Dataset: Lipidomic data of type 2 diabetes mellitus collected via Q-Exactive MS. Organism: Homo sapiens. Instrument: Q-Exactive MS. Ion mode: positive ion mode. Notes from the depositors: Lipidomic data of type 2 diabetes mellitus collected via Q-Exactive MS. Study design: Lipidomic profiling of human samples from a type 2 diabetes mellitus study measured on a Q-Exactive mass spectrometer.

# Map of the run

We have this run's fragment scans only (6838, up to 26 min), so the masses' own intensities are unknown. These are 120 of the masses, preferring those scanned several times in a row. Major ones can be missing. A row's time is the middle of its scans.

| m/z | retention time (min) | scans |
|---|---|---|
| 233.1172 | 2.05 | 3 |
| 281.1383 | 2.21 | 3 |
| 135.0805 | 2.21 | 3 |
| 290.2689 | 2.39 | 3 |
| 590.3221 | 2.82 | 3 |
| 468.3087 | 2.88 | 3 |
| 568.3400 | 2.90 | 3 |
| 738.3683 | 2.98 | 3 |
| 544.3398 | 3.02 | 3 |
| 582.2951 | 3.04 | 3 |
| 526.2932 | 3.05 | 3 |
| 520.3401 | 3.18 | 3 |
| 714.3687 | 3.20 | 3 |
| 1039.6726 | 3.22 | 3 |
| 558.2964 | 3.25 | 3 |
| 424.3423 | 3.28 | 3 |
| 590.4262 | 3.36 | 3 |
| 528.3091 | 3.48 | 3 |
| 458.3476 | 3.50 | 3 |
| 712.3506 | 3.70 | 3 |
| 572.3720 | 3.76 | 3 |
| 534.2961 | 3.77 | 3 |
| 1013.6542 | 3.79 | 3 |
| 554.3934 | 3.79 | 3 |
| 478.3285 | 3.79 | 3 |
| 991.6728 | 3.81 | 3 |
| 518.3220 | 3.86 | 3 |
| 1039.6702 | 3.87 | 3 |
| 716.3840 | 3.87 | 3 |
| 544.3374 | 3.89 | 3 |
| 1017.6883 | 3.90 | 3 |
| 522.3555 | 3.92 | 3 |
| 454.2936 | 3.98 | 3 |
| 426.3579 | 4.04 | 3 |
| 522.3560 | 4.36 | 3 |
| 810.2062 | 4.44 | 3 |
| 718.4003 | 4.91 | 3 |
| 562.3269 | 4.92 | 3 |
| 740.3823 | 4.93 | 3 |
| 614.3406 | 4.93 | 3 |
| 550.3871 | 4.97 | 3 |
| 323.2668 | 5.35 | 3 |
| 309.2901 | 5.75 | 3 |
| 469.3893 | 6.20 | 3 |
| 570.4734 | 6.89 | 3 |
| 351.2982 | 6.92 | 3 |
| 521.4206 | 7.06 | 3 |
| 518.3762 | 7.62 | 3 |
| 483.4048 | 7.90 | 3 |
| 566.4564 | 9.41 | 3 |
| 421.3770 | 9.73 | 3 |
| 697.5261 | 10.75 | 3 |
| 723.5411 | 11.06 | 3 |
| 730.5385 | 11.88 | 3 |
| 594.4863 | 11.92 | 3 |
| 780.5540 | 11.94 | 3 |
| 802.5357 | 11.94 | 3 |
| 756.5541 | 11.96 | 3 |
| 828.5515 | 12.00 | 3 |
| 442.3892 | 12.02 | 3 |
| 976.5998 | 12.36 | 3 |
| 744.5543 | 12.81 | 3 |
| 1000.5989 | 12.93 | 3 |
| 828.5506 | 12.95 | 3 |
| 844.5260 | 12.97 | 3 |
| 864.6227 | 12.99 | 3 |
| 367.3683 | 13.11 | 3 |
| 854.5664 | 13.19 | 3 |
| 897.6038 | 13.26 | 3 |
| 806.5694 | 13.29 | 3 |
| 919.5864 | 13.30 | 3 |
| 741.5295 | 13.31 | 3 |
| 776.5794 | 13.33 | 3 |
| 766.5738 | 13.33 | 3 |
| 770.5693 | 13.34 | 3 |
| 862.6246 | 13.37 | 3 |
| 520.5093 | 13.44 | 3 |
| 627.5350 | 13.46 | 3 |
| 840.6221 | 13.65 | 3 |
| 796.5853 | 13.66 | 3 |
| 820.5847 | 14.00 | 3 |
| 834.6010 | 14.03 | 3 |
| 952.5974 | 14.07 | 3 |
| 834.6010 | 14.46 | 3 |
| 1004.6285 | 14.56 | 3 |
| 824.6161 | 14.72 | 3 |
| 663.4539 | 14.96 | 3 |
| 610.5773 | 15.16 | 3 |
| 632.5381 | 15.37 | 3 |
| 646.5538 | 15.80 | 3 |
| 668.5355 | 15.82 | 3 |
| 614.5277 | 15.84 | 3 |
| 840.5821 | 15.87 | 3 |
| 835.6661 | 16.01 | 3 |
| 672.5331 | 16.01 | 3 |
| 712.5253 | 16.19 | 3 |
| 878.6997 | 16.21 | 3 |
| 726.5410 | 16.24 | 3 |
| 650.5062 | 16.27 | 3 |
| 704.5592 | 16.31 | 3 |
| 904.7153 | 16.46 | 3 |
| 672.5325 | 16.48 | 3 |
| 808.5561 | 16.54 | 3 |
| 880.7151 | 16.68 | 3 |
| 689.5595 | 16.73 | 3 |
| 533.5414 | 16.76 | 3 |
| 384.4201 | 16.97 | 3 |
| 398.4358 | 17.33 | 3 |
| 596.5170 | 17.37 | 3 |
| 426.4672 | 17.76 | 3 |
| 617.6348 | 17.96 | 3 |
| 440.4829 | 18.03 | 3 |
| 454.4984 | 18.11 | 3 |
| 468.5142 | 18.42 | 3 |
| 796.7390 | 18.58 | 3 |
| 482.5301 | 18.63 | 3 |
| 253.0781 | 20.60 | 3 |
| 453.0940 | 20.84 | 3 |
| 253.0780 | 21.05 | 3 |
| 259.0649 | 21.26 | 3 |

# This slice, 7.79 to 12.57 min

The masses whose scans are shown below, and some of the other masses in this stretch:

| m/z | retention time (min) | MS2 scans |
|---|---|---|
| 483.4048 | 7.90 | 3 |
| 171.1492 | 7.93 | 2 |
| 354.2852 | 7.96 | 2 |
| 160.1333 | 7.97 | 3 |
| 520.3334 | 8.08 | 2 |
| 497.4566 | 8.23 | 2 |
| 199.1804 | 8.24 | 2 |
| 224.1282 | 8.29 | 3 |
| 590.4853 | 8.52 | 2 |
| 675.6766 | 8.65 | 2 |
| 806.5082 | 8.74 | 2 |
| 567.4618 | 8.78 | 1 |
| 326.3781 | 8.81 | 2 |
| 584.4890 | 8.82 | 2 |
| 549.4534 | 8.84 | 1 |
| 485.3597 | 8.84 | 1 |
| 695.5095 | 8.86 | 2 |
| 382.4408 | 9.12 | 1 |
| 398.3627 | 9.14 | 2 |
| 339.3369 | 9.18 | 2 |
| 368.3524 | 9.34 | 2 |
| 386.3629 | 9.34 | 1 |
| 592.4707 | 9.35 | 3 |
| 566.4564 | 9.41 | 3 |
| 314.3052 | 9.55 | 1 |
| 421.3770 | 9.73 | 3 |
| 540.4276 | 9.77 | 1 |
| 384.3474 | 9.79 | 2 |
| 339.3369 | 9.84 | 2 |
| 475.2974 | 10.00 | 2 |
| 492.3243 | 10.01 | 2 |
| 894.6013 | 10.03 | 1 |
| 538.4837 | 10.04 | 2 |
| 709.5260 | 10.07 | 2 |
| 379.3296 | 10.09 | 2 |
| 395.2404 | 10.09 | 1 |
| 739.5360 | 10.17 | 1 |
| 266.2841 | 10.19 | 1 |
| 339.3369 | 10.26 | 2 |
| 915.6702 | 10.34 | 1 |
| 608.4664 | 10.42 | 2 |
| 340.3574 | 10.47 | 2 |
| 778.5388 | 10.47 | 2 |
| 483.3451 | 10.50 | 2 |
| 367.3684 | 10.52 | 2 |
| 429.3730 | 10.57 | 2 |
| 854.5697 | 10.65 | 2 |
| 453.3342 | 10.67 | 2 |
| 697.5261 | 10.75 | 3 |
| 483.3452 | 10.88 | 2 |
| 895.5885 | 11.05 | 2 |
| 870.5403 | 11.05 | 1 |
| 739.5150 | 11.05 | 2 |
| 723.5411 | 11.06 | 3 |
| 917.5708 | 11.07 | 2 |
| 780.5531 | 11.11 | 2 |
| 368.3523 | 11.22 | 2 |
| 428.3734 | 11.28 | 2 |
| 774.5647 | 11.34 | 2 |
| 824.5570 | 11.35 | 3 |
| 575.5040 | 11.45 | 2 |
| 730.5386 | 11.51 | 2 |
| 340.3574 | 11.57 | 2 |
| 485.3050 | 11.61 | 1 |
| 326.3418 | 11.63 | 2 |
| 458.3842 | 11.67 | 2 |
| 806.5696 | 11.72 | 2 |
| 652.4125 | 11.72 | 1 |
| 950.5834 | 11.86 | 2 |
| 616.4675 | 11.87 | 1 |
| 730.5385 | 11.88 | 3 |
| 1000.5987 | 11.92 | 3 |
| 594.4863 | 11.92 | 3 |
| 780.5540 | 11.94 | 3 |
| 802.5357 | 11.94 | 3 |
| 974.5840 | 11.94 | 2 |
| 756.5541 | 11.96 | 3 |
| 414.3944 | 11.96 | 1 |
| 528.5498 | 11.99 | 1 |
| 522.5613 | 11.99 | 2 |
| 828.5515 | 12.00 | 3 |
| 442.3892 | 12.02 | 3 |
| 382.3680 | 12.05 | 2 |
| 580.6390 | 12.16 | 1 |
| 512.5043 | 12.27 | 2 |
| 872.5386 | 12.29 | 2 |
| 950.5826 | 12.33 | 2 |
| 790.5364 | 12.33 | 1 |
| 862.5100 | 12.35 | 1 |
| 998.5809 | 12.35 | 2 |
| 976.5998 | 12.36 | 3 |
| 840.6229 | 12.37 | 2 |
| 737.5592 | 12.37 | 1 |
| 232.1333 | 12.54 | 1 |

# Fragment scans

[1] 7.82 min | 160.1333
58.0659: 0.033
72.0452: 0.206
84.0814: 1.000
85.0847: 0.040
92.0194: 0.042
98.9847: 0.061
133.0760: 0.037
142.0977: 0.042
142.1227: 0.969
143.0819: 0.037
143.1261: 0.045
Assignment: Ion formula C8H18NO2+; adduct and structure open. (p = 1.00).
Annotated peaks:
- 72.0452 C3H6NO+ loss of C5H12O
- 84.0814 C5H10N+ loss of C3H8O2
- 142.1227 C8H16NO+ loss of H2O

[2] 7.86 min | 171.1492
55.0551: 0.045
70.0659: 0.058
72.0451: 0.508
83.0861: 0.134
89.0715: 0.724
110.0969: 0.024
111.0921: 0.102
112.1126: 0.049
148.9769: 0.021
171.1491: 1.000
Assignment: Likely formula C9H18N2O ([M+H]+, ion C9H19N2O+). (p = 0.92).
Ranked candidates for C9H18N2O [M+H]+:
- 3-Cyclohexyl-1,1-dimethylurea, CN(C)C(=O)NC1CCCCC1 (28%)
- something else (72%)
Annotated peaks:
- 55.0551 C4H7+
- 70.0659 C4H8N+
- 72.0451 C3H6NO+ loss of C6H13N
- 83.0861 C6H11+ loss of C3H8N2O
- 89.0715 C3H9N2O+ loss of C6H10
- 111.0921 C6H11N2+ loss of C3H8O
- 112.1126 C7H14N+ loss of C2H5NO
- 171.1491 precursor

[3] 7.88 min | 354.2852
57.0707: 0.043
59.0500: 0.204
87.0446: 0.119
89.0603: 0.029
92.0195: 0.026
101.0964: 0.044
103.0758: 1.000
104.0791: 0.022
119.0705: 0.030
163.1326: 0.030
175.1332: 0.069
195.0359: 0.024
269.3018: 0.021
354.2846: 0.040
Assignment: Likely formula C17H36O6 ([M+NH4]+, ion C17H40NO6+). (p = 0.94). Class: Organooxygen compounds.
Ranked candidates for C17H36O6 [M+NH4]+:
- CCCCOCCOCCOCOCCOCCOCCCC (42%)
- something else (58%)
Annotated peaks:
- 57.0707 C4H9+
- 59.0500 C3H7O+
- 87.0446 C4H7O2+
- 101.0964 C6H13O+
- 103.0758 C5H11O2+
- 175.1332 C9H19O3+
- 354.2846 precursor

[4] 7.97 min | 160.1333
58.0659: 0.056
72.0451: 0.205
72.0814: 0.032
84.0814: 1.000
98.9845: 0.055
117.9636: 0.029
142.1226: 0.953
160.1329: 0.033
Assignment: Ion formula C8H18NO2+; adduct and structure open. (p = 1.00).
Annotated peaks:
- 58.0659 C3H8N+
- 72.0451 C3H6NO+ loss of C5H12O
- 84.0814 C5H10N+ loss of C3H8O2
- 142.1226 C8H16NO+ loss of H2O
- 160.1329 precursor

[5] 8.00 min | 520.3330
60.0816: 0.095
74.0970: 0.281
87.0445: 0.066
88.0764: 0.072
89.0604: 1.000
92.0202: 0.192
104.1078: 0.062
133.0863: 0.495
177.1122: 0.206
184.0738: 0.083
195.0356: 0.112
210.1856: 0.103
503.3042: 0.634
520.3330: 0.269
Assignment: Ion formula C22H50NO12+; adduct and structure open. (p = 0.95).
Annotated peaks:
- 87.0445 C4H7O2+
- 89.0604 C4H9O2+
- 133.0863 C6H13O3+
- 177.1122 C8H17O4+
- 210.1856 C13H24NO+
- 520.3330 precursor

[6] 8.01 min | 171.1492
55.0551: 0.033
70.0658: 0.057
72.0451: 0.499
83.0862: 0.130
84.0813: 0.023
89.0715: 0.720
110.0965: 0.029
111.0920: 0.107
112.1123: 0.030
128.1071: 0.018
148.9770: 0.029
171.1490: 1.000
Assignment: Likely formula C9H18N2O ([M+H]+, ion C9H19N2O+). (p = 0.92).
Ranked candidates for C9H18N2O [M+H]+:
- 3-Cyclohexyl-1,1-dimethylurea, CN(C)C(=O)NC1CCCCC1 (28%)
- something else (72%)
Annotated peaks:
- 55.0551 C4H7+
- 70.0658 C4H8N+
- 72.0451 C3H6NO+ loss of C6H13N
- 83.0862 C6H11+ loss of C3H8N2O
- 89.0715 C3H9N2O+ loss of C6H10
- 110.0965 C7H12N+ loss of C2H7NO
- 111.0920 C6H11N2+ loss of C3H8O
- 112.1123 C7H14N+ loss of C2H5NO
- 171.1490 precursor

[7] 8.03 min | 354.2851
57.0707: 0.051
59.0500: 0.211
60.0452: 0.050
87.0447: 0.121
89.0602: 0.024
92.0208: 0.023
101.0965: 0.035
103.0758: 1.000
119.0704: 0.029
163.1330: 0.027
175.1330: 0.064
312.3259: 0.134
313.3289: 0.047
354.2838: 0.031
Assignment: Likely formula C17H36O6 ([M+NH4]+, ion C17H40NO6+). (p = 0.93). Class: Organooxygen compounds.
Ranked candidates for C17H36O6 [M+NH4]+:
- CCCCOCCOCCOCOCCOCCOCCCC (42%)
- something else (58%)
Annotated peaks:
- 57.0707 C4H9+
- 59.0500 C3H7O+
- 87.0447 C4H7O2+
- 103.0758 C5H11O2+
- 175.1330 C9H19O3+
- 354.2838 precursor

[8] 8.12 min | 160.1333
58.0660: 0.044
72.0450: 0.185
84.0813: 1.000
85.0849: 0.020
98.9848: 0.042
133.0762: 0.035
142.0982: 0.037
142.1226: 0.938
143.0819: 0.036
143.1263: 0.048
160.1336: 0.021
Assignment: Ion formula C8H18NO2+; adduct and structure open. (p = 1.00).
Annotated peaks:
- 58.0660 C3H8N+
- 72.0450 C3H6NO+ loss of C5H12O
- 84.0813 C5H10N+ loss of C3H8O2
- 142.1226 C8H16NO+ loss of H2O
- 160.1336 precursor

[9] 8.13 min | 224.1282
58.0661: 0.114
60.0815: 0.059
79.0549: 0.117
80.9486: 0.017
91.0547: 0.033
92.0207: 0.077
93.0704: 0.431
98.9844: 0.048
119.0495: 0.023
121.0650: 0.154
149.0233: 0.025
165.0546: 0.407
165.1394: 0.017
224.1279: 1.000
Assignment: Ion formula C12H18NO3+; adduct and structure open. (p = 1.00).
Ranked candidates for C12H18NO3 [M]+:
- tyrosine betaine, C[N+](C)(C)C(Cc1ccc(O)cc1)C(=O)O (10%)
- C[N+](C)(C)CC(OC(=O)O)c1ccccc1 (in silico) (5%)
- something else (85%)
Annotated peaks:
- 58.0661 C3H8N+
- 60.0815 C3H10N+
- 79.0549 C6H7+
- 91.0547 C7H7+
- 93.0704 C7H9+
- 119.0495 C8H7O+
- 121.0650 C8H9O+
- 165.0546 C9H9O3+ loss of C3H9N
- 224.1279 precursor

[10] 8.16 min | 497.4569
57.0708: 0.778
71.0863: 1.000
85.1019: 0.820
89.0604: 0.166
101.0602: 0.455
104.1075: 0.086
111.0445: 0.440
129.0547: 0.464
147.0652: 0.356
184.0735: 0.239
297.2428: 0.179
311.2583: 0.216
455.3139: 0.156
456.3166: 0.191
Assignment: Ion formula C31H61O4+; adduct and structure open. (p = 0.99).
Annotated peaks:
- 57.0708 C4H9+
- 71.0863 C5H11+
- 85.1019 C6H13+
- 101.0602 C5H9O2+
- 111.0445 C6H7O2+
- 129.0547 C6H9O3+
- 147.0652 C6H11O4+
- 297.2428 C18H33O3+
- 311.2583 C19H35O3+

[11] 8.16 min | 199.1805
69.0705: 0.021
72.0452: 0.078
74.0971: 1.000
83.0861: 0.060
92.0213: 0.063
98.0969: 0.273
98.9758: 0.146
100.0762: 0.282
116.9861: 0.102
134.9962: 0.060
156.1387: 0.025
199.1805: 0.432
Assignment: Likely formula C11H22N2O ([M+H]+, ion C11H23N2O+). (p = 0.97).
Ranked candidates for C11H22N2O [M+H]+:
- 3-cyclohexyl-1,1-diethylurea, CCN(CC)C(=O)NC1CCCCC1 (14%)
- something else (86%)
Annotated peaks:
- 72.0452 C3H6NO+
- 74.0971 C4H12N+
- 83.0861 C6H11+
- 98.0969 C6H12N+
- 100.0762 C5H10NO+ loss of C6H13N
- 199.1805 precursor

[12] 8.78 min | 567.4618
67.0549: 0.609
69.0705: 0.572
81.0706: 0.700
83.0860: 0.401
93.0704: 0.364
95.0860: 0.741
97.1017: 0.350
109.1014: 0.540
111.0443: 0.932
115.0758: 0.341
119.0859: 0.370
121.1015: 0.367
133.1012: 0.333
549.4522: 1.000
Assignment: Precursor ion composition C34H63O6+; no structure assigned.
Annotated peaks:
- 67.0549 C5H7+
- 69.0705 C5H9+
- 81.0706 C6H9+
- 83.0860 C6H11+
- 93.0704 C7H9+
- 95.0860 C7H11+
- 97.1017 C7H13+
- 109.1014 C8H13+
- 111.0443 C6H7O2+
- 115.0758 C6H11O2+
- 119.0859 C9H11+
- 121.1015 C9H13+
- 133.1012 C10H13+
- 549.4522 C34H61O5+ loss of H2O

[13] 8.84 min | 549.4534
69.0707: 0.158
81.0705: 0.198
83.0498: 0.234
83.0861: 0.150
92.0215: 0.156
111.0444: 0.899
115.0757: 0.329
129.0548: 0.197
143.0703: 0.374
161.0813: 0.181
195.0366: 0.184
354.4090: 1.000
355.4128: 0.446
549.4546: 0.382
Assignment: By mass alone: 161.0813 C7H13O4+, 143.0703 C7H11O3+, 129.0548 C6H9O3+, 115.0757 C6H11O2+, 111.0444 C6H7O2+, 83.0861 C6H11+, 83.0498 C5H7O+, 81.0705 C6H9+. No confident formula. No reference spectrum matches.

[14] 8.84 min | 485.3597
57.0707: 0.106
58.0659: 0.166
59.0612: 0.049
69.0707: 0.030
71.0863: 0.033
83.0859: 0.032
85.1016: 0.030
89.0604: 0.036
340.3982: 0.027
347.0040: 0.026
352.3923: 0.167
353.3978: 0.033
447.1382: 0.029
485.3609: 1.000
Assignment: By mass alone: 89.0604 C4H9O2+, 85.1016 C6H13+, 83.0859 C6H11+, 71.0863 C5H11+. Commonly read as 89.0604 (polyethylene glycol unit), though other structures fit. No confident formula. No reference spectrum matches.

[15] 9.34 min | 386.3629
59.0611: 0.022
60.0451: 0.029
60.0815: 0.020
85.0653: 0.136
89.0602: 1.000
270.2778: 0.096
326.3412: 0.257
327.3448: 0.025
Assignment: Ion formula C23H48NO3+; adduct and structure open. (p = 0.95).
Annotated peaks:
- 85.0653 C5H9O+

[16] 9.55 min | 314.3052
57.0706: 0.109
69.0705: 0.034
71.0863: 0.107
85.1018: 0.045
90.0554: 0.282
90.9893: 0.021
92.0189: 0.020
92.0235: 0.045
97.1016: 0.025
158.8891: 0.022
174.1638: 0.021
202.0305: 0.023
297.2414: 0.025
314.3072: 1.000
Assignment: Ion formula C19H40NO2+; adduct and structure open. (p = 0.99).
Annotated peaks:
- 57.0706 C4H9+
- 69.0705 C5H9+
- 71.0863 C5H11+
- 85.1018 C6H13+
- 90.0554 C3H8NO2+
- 97.1016 C7H13+
- 314.3072 precursor

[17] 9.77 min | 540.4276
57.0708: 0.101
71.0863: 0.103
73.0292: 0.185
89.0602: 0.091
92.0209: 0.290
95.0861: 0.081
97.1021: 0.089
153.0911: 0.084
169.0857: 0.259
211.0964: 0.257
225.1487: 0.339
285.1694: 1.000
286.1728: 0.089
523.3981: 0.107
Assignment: By mass alone: 95.0861 C7H11+, 89.0602 C4H9O2+, 73.0292 C3H5O2+, 71.0863 C5H11+. No confident formula. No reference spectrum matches.

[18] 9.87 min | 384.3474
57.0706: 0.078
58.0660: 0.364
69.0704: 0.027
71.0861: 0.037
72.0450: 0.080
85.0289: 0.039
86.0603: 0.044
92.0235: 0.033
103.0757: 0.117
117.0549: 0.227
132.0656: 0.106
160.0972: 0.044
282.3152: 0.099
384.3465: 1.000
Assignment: Ion formula C23H46NO3+; adduct and structure open. (p = 0.96).
Annotated peaks:
- 57.0706 C4H9+
- 58.0660 C3H8N+
- 69.0704 C5H9+
- 71.0861 C5H11+
- 72.0450 C3H6NO+
- 85.0289 C4H5O2+
- 86.0603 C4H8NO+
- 103.0757 C5H11O2+
- 117.0549 C5H9O3+
- 132.0656 C5H10NO3+
- 160.0972 C7H14NO3+
- 384.3465 precursor

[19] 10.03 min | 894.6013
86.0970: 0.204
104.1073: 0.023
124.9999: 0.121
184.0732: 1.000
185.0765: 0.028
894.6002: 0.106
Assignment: The ion is best explained as C53H85NO8P+.
Annotated peaks:
- 86.0970 C5H12N+
- 124.9999 C2H6O4P+
- 184.0732 C5H15NO4P+
- 894.6002 precursor

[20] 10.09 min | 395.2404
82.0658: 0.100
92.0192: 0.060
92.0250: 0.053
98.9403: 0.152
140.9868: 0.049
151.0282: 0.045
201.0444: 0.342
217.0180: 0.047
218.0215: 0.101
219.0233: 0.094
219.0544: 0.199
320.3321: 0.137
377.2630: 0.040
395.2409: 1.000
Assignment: By mass alone: 92.0250 C4H2N3+, 82.0658 C5H8N+. No confident formula. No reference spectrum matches.

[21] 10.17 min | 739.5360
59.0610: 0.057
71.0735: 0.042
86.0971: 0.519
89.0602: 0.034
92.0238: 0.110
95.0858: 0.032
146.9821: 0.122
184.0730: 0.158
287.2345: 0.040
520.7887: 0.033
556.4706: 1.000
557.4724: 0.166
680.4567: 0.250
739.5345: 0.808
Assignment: Likely formula C39H77N2O7P ([M+Na]+, ion C39H77N2NaO7P+). (p = 0.95).
Annotated peaks:
- 59.0610 C2H7N2+
- 86.0971 C5H12N+
- 146.9821 C2H5NaO4P+
- 287.2345 C15H31N2O3+
- 556.4706 C34H63NNaO3+
- 739.5345 precursor

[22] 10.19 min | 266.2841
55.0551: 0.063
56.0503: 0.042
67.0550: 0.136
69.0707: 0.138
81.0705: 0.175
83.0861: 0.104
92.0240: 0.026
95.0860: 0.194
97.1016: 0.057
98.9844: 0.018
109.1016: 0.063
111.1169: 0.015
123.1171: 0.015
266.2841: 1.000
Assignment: Ion formula C18H36N+; adduct and structure open. (p = 1.00).
Annotated peaks:
- 55.0551 C4H7+
- 56.0503 C3H6N+
- 67.0550 C5H7+
- 69.0707 C5H9+
- 81.0705 C6H9+
- 83.0861 C6H11+
- 95.0860 C7H11+
- 97.1016 C7H13+
- 109.1016 C8H13+
- 111.1169 C8H15+
- 123.1171 C9H15+
- 266.2841 precursor

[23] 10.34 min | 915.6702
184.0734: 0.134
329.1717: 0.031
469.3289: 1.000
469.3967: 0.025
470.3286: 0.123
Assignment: Best ion formula, uncertain: C56H92NaO8+.

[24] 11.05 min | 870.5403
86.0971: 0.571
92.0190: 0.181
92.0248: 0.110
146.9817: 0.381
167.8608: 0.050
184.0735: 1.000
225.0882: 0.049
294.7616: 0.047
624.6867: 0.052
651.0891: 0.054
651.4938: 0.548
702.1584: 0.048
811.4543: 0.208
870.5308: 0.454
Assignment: By mass alone: 92.0248 C4H2N3+, 86.0971 C5H12N+. No confident formula. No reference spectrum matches.

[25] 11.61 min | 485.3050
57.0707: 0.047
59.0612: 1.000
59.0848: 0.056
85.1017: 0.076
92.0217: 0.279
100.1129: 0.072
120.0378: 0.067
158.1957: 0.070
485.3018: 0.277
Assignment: By mass alone: 100.1129 C6H14N+, 85.1017 C6H13+. No confident formula. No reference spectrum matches.

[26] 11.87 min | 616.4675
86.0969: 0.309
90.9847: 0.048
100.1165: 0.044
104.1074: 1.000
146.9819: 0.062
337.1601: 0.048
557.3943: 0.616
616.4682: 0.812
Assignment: Tentatively the lipid LPC O-24:0 (C32H68NO6P, [M+Na]+). (p = 0.62).
Annotated peaks:
- 86.0969 C5H12N+
- 104.1074 C5H14NO+
- 146.9819 C2H5NaO4P+
- 616.4682 precursor

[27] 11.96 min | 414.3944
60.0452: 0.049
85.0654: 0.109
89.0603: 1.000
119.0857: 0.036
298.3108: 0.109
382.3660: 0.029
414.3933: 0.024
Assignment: Best ion formula, uncertain: C25H52NO3+. (p = 0.82).
Annotated peaks:
- 60.0452 C2H6NO+
- 85.0654 C5H9O+
- 298.3108 C19H40NO+
- 414.3933 precursor

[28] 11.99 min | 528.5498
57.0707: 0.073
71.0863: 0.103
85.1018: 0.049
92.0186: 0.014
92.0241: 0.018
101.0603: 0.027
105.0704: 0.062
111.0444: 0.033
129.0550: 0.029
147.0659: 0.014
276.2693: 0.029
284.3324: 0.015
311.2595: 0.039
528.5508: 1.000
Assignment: Likely formula C37H69N ([M+H]+, ion C37H70N+). (p = 0.80).
Ranked candidates for C37H69N [M+H]+:
- CCCCCCCCCCCCCCCCCCNCCCCCCCCCCCCCc1ccccc1 (in silico) (6%)
- CCCCCCCCCCCCCCCCCCN(C)CCCCCCCCCCCCc1ccccc1 (in silico) (4%)
- something else (90%)
Annotated peaks:
- 57.0707 C4H9+
- 71.0863 C5H11+
- 85.1018 C6H13+
- 105.0704 C8H9+
- 276.2693 C19H34N+
- 284.3324 C19H42N+
- 528.5508 precursor

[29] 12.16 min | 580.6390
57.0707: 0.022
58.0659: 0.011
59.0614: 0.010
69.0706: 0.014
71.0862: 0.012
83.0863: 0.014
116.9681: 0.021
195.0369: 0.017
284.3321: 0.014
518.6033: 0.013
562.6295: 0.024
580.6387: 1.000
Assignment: Ion formula C39H82NO+; adduct and structure open. (p = 0.98).
Annotated peaks:
- 57.0707 C4H9+
- 58.0659 C3H8N+
- 69.0706 C5H9+
- 71.0862 C5H11+
- 83.0863 C6H11+
- 284.3321 C19H42N+
- 562.6295 C39H80N+ loss of H2O
- 580.6387 precursor

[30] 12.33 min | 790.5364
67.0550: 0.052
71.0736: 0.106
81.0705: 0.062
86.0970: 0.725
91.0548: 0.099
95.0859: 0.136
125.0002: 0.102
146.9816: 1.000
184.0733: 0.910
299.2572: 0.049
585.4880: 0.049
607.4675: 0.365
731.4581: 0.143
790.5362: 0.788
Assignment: Ion formula C43H78NNaO8P+; adduct and structure open. (p = 0.93).
Annotated peaks:
- 67.0550 C5H7+
- 81.0705 C6H9+
- 86.0970 C5H12N+
- 91.0548 C7H7+
- 95.0859 C7H11+
- 146.9816 C2H5NaO4P+
- 790.5362 precursor

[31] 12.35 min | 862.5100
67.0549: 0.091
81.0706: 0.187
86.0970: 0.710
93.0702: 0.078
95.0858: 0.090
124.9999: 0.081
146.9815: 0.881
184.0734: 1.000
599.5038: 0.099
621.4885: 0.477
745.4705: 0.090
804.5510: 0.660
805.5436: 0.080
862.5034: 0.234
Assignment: By mass alone: 95.0858 C7H11+, 93.0702 C7H9+, 86.0970 C5H12N+, 81.0706 C6H9+, 67.0549 C5H7+. No confident formula. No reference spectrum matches.

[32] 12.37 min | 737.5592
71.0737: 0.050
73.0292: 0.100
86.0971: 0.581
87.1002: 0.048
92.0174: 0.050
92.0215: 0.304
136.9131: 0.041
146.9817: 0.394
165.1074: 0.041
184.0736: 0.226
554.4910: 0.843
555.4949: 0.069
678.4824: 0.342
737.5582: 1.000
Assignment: Likely formula C40H79N2O6P ([M+Na]+, ion C40H79N2NaO6P+). (p = 0.97).
Annotated peaks:
- 73.0292 C3H5O2+
- 86.0971 C5H12N+
- 554.4910 C35H65NNaO2+
- 737.5582 precursor

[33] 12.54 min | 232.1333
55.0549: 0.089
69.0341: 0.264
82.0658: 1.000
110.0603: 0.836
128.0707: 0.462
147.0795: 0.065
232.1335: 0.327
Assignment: Likely formula C14H17NO2 ([M+H]+, ion C14H18NO2+). (p = 0.97). Class: Organooxygen compounds.
Annotated peaks:
- 55.0549 C4H7+
- 69.0341 C4H5O+
- 82.0658 C5H8N+
- 110.0603 C6H8NO+
- 128.0707 C6H10NO2+
- 232.1335 precursor

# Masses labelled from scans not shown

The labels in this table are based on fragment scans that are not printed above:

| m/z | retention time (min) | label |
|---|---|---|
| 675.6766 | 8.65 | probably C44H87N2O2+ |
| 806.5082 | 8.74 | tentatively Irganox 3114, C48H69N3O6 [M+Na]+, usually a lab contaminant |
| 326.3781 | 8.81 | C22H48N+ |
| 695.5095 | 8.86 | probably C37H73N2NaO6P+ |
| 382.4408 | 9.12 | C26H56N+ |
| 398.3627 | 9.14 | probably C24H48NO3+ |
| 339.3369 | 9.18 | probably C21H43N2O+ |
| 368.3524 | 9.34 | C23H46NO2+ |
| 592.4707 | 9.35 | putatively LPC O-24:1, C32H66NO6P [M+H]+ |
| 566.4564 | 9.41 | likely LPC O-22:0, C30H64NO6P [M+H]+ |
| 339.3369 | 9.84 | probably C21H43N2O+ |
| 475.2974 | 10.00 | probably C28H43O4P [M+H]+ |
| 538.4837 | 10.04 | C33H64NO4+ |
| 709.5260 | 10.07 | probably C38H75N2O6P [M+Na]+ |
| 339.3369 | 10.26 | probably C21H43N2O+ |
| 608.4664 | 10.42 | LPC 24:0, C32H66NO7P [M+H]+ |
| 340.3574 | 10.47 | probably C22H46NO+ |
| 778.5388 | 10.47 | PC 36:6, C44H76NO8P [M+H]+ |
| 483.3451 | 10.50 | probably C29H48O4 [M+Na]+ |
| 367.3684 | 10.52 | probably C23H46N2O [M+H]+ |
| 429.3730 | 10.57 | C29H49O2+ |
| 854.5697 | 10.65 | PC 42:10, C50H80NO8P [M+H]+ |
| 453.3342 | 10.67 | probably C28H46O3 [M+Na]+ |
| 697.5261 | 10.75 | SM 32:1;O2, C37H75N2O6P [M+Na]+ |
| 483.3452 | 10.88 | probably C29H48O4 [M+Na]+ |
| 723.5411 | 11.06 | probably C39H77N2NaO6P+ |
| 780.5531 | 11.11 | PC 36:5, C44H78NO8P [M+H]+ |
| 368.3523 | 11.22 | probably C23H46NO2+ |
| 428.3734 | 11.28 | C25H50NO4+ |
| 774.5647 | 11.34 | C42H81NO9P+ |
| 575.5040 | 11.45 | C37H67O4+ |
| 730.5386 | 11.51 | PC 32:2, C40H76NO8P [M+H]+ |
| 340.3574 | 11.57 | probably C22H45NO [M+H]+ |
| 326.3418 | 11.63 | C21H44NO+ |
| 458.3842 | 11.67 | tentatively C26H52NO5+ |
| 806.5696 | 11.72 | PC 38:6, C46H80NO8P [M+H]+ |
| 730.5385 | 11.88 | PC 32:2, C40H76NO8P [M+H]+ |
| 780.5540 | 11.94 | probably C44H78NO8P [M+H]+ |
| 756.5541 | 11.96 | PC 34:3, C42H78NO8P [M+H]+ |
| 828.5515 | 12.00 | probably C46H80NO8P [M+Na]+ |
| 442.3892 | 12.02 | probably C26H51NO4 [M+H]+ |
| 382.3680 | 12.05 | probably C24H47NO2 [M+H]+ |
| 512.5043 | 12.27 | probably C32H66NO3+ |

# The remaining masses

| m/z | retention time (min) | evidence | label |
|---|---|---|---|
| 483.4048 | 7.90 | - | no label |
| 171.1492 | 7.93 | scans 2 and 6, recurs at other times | probably C9H18N2O [M+H]+ (perhaps background, or a peak's tail) |
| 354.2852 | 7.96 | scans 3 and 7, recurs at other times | probably C17H36O6 [M+NH4]+ (perhaps background, or a peak's tail) |
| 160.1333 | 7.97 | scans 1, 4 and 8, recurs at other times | C8H18NO2+ (perhaps background, or a peak's tail) |
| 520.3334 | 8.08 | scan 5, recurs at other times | C22H50NO12+ (perhaps background, or a peak's tail) |
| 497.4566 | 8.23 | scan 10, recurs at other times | C31H61O4+ (perhaps background, or a peak's tail) |
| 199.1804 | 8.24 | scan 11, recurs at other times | probably C11H22N2O [M+H]+ (perhaps background, or a peak's tail) |
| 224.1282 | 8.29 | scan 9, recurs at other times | C12H18NO3+ (perhaps background, or a peak's tail) |
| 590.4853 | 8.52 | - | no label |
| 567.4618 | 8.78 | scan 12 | C34H63O6+ |
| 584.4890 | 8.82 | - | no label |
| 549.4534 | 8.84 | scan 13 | no label |
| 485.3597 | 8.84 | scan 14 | no label |
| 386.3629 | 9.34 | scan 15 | C23H48NO3+ |
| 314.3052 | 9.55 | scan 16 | C19H40NO2+ |
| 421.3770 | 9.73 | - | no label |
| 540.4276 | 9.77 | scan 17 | no label |
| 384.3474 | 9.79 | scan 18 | C23H46NO3+ |
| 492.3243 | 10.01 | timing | probably [M+NH4]+ of the molecule that gives 475.2974 (C28H43O4P) |
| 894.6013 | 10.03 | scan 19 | C53H85NO8P+ |
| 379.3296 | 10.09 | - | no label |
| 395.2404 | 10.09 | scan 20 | no label |
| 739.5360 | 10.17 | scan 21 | probably C39H77N2O7P [M+Na]+ |
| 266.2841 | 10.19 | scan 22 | C18H36N+ |
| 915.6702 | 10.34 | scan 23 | tentatively C56H92NaO8+ |
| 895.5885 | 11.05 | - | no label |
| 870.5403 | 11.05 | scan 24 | no label |
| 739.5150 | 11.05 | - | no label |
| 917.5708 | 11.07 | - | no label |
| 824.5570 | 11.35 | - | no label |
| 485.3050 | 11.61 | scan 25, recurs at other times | no label (perhaps background, or a peak's tail) |
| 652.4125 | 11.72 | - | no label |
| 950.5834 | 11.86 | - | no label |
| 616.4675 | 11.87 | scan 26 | tentatively LPC O-24:0, C32H68NO6P [M+Na]+ |
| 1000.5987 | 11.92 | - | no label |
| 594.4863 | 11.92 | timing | probably [M+H]+ of the molecule that gives 616.4675 (tentatively LPC O-24:0) |
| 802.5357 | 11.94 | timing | probably [M+Na]+ of the molecule that gives 780.5540 (C44H78NO8P) |
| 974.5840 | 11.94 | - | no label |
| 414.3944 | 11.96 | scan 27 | tentatively C25H52NO3+ |
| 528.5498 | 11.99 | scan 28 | probably C37H69N [M+H]+ |
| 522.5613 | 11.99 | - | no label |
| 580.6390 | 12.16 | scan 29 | C39H82NO+ |
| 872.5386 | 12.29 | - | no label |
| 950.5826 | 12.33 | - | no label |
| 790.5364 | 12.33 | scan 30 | C43H78NNaO8P+ |
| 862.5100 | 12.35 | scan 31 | no label |
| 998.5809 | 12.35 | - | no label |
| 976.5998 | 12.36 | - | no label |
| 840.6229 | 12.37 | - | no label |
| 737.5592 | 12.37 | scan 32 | probably C40H79N2O6P [M+Na]+ |
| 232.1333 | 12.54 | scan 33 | probably C14H17NO2 [M+H]+ |

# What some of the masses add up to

- At 10.00 min, 2 masses probably come from one molecule, C28H43O4P: 475.2974 [M+H]+ and 492.3243 [M+NH4]+.
- At 11.87 min, 2 masses probably come from one molecule, tentatively LPC O-24:0 (C32H68NO6P): 616.4675 [M+Na]+ and 594.4863 [M+H]+.
- At 11.94 min, 2 masses probably come from one molecule, C44H78NO8P: 780.5540 [M+H]+ and 802.5357 [M+Na]+.